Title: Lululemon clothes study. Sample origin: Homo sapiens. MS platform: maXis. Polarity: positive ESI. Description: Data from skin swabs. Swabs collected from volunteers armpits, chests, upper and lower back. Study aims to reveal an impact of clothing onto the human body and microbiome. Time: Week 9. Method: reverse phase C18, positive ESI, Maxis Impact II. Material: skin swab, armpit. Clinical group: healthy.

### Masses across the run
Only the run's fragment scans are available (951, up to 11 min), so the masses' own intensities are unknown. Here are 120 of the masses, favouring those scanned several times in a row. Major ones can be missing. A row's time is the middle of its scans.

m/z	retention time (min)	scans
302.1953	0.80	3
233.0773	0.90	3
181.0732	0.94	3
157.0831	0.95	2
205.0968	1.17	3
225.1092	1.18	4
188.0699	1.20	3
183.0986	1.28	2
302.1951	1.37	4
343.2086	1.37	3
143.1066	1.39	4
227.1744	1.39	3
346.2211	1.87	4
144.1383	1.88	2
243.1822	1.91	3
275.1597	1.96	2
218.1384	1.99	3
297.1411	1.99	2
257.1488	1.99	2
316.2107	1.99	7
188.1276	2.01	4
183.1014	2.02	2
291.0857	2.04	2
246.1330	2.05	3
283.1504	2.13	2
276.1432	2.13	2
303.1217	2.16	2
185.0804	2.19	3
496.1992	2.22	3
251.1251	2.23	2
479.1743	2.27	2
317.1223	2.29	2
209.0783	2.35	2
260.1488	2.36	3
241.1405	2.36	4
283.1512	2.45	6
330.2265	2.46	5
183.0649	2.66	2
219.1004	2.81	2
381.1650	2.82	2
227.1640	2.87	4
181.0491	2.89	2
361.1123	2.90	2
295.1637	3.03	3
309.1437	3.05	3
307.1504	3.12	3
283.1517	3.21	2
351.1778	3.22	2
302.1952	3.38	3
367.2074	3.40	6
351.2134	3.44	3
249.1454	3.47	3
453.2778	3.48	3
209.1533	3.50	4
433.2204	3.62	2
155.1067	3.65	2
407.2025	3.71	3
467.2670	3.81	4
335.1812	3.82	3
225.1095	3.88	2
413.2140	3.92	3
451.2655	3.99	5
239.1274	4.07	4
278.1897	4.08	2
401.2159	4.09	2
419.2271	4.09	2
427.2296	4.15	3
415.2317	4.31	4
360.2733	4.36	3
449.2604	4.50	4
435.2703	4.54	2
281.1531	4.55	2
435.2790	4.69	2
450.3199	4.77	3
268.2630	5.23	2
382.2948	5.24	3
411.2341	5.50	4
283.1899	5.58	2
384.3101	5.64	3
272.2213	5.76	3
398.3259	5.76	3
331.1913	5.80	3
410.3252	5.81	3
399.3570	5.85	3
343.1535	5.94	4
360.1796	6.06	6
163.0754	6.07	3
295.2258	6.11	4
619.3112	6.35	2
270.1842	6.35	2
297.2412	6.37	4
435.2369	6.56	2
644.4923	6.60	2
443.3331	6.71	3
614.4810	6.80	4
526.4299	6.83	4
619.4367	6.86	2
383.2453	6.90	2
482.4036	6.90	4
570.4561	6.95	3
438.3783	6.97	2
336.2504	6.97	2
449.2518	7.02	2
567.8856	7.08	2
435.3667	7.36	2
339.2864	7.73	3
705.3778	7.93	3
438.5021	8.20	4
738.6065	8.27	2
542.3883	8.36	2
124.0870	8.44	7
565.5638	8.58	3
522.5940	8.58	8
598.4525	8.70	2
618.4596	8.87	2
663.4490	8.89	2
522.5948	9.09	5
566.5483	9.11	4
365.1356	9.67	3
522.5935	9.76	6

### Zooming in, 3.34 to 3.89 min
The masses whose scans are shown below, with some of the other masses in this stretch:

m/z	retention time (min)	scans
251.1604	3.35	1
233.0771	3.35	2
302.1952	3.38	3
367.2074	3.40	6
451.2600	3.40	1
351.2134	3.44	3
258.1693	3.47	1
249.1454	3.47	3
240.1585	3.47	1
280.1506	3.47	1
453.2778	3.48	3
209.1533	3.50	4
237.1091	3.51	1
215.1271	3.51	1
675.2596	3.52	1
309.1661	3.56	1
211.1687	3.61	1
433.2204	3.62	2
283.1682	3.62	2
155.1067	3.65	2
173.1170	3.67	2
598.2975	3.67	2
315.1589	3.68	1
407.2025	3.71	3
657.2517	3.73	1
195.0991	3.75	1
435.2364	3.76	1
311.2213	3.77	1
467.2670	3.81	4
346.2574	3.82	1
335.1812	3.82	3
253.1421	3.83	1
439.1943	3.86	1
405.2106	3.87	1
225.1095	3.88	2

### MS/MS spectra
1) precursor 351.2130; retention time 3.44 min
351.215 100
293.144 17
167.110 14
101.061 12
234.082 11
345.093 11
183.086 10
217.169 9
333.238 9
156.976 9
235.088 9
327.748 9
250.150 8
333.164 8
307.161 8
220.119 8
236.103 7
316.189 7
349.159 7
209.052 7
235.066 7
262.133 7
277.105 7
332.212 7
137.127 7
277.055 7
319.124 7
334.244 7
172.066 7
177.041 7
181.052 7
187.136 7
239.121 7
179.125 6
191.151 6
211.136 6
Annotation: Best ion formula, uncertain: C20H31O5+. A better scan would help confirm this.

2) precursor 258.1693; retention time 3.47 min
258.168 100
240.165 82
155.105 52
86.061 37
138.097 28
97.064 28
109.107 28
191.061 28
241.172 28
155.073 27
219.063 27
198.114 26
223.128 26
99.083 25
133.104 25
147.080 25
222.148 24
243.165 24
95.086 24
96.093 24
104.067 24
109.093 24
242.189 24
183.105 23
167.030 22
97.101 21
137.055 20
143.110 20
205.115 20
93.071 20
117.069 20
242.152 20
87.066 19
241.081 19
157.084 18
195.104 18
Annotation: Best ion formula, uncertain: C13H24NO4+. A better scan would help confirm this.

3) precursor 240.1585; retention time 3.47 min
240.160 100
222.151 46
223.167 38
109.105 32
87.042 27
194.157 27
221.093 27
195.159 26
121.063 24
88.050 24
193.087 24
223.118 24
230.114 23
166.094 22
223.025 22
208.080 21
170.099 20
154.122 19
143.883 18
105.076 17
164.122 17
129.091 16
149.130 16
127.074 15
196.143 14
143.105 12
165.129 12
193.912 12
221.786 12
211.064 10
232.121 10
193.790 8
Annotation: Best ion formula, uncertain: C13H22NO3+. Some main peaks are unassigned, so the spectrum may be mixed.

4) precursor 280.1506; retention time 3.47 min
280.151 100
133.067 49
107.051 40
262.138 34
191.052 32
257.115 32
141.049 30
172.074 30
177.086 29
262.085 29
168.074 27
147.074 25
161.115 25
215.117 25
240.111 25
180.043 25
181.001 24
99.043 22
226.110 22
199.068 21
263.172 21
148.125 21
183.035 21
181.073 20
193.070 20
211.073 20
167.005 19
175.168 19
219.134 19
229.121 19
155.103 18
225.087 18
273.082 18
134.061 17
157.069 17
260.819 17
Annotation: Best ion formula, uncertain: C13H23NNaO4+. This ion alone may not settle the call.

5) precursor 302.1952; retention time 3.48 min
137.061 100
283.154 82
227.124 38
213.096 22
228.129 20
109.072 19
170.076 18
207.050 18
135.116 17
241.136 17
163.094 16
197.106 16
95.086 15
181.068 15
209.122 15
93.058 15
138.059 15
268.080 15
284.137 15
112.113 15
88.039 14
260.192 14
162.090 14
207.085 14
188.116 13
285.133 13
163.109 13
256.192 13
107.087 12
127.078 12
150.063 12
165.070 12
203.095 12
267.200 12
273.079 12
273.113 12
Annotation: Best ion formula, uncertain: C15H28NO5+. A better scan would help confirm this. Some main peaks are unassigned, so the spectrum may be mixed.

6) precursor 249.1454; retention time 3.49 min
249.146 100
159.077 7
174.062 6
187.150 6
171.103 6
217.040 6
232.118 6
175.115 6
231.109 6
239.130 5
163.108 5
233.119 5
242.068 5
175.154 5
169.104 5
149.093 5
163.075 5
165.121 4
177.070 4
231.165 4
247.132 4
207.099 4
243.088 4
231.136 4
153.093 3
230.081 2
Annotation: Ion formula C13H22NaO3+; adduct and structure open. This ion alone may not settle the call.

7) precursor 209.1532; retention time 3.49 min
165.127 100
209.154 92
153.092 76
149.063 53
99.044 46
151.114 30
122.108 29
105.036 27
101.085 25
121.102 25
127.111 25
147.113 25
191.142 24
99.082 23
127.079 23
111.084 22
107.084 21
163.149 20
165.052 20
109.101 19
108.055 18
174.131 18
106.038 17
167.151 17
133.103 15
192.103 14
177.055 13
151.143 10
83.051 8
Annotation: Ion formula C13H21O2+; adduct and structure open.
Assigned peaks:
99.044 C5H7O2+
99.082 C6H11O+
107.084 C8H11+
109.101 C8H13+
121.102 C9H13+
127.111 C8H15O+
133.103 C10H13+
151.114 C10H15O+
153.092 C9H13O2+
163.149 C12H19+
165.127 C11H17O+
191.142 C13H19O+
209.154 C13H21O2+ precursor

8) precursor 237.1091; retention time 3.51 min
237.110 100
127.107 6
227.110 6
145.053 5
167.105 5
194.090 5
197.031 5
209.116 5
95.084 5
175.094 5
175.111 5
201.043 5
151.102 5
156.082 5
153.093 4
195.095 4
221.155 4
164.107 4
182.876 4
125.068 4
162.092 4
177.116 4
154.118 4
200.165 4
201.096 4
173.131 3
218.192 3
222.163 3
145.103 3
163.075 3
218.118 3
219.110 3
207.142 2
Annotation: Best ion formula, uncertain: C11H18NaO4+. This ion alone may not settle the call.

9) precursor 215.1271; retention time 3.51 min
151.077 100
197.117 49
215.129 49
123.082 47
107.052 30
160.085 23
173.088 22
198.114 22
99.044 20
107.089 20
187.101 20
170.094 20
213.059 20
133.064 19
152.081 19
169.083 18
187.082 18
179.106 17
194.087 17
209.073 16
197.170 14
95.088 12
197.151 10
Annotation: Best ion formula, uncertain: C11H19O4+.
Candidates for C11H18O4 [M+H]+, with the chance of each:
CCOC1CC2CCC(C)(O)C2C(=O)O1 0.37
not listed 0.63
Assigned peaks:
99.044 C5H7O2+
123.082 C8H11O+
133.064 C9H9O+
151.077 C9H11O2+
179.106 C11H15O2+
197.117 C11H17O3+
215.129 C11H19O4+ precursor

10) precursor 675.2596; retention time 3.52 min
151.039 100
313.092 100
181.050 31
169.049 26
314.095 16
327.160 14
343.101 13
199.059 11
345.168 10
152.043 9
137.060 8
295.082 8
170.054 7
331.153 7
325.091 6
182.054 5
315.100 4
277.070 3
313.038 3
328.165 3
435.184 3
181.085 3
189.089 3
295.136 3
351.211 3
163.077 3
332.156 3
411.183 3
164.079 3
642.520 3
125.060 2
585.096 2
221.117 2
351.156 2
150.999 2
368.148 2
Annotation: Tentatively COc1cc(CC(CO)C(CO)Cc2ccc(OC3OC(COC(=O)c4ccc(O)c(OC)c4)C(O)C(O)C3O)c(OC)c2)ccc1O or a related isomer (C34H42O14, [M+H]+). Likely class: Lignan glycosides.
Assigned peaks:
137.060 C8H9O2+
151.039 C8H7O3+
169.049 C8H9O4+
181.050 C9H9O4+
199.059 C9H11O5+
295.082 C14H15O7+
313.092 C14H17O8+
325.091 C15H17O8+
327.160 C20H23O4+
331.153 C19H23O5+
343.101 C15H19O9+
345.168 C20H25O5+

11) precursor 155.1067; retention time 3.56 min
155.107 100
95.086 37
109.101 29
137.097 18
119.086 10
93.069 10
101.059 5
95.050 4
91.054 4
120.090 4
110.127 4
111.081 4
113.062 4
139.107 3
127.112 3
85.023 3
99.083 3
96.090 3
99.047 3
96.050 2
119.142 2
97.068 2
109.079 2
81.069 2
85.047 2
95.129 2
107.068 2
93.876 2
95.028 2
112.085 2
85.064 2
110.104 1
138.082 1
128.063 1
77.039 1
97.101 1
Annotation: Ion formula C9H15O2+; adduct and structure open.
Assigned peaks:
81.069 C6H9+
85.064 C5H9O+
91.054 C7H7+
93.069 C7H9+
95.050 C6H7O+
95.086 C7H11+
101.059 C5H9O2+
109.101 C8H13+
111.081 C7H11O+
113.062 C6H9O2+
119.086 C9H11+
127.112 C8H15O+
137.097 C9H13O+
155.107 C9H15O2+ precursor

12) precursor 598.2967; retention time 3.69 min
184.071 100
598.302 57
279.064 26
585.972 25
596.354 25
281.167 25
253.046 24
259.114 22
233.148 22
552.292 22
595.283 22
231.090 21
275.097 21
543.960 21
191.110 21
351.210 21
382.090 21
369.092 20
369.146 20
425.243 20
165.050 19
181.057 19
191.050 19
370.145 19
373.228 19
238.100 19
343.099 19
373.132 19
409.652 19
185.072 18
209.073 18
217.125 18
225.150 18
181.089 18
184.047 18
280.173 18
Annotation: Losses from the precursor: CH2O2 to 552.292. Tentative formulas, best first: C28H44N3O11+, score 0.21.

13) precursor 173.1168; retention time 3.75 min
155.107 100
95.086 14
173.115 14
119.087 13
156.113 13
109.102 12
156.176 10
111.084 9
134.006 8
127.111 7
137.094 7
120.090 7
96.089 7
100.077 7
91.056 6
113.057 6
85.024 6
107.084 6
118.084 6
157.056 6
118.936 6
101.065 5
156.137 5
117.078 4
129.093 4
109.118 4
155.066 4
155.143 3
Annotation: Ion C9H17O3+, likely [M+H]+ of C9H16O3; structure open.
Candidates for C9H16O3 [M+H]+, with the chance of each:
4-oxononanoic acid, CCCCCC(=O)CCC(=O)O 0.19
6-(2-hydroxybutyl)oxan-2-one, CCC(O)CC1CCCC(=O)O1 0.06
not listed 0.75
Assigned peaks:
91.056 C7H7+
95.086 C7H11+
107.084 C8H11+
109.102 C8H13+
119.087 C9H11+
127.111 C8H15O+
155.107 C9H15O2+

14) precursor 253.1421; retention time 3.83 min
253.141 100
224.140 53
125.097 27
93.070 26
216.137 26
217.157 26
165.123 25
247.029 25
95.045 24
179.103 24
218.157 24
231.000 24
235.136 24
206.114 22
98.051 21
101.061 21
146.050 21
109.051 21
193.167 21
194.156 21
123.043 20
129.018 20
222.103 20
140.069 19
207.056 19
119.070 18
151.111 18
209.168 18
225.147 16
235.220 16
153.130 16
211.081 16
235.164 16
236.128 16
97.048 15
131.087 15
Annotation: Losses from the precursor: CO to 225.147.

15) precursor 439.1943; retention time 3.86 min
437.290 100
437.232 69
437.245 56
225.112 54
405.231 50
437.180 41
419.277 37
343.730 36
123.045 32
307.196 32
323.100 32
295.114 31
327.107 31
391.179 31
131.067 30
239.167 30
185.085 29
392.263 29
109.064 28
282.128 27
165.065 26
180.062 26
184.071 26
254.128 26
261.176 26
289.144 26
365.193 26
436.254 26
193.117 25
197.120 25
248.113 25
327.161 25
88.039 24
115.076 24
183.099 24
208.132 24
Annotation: Losses from the precursor: C2H2O3 to 365.193. Fragments with one fitting formula: 88.039 C3H6NO2+.

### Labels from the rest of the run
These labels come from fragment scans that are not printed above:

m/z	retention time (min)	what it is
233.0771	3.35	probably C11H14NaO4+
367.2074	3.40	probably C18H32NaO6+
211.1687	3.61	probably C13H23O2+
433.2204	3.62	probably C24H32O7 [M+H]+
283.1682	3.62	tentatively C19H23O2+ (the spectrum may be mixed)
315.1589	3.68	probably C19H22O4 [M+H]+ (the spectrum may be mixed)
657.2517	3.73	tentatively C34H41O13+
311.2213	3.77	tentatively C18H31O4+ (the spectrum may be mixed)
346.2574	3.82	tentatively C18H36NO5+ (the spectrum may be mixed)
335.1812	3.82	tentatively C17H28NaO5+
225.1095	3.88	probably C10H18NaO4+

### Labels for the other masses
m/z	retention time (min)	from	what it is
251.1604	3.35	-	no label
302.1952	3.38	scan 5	tentatively C15H28NO5+ (the spectrum may be mixed)
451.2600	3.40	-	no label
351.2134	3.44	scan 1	tentatively C20H31O5+
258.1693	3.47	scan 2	tentatively C13H24NO4+
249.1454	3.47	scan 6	probably C13H22NaO3+
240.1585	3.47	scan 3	tentatively C13H22NO3+ (the spectrum may be mixed)
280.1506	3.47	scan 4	tentatively C13H23NNaO4+
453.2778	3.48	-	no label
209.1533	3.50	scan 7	C13H21O2+
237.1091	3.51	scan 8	tentatively C11H18NaO4+
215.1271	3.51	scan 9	tentatively C11H19O4+
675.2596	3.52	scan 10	tentatively COc1cc(CC(CO)C(CO)Cc2ccc(OC3OC(COC(=O)c4ccc(O)c(OC)c4)C(O)C(O)C3O)c(OC)c2)ccc1O or an isomer, C34H42O14 [M+H]+
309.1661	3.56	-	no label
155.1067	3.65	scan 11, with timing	probably [M+H-H2O]+ of the molecule that gives 173.1170 (C9H16O3)
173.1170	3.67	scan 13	probably C9H16O3 [M+H]+
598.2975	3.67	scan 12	no label
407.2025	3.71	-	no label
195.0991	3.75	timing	probably [M+Na]+ of the molecule that gives 173.1170 (C9H16O3)
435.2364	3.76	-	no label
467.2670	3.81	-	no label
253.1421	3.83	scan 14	no label
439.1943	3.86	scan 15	no label
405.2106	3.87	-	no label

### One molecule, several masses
- At 3.67 min, 3 masses probably come from one molecule, C9H16O3: 173.1170 [M+H]+, 195.0991 [M+Na]+ and 155.1067 [M+H-H2O]+.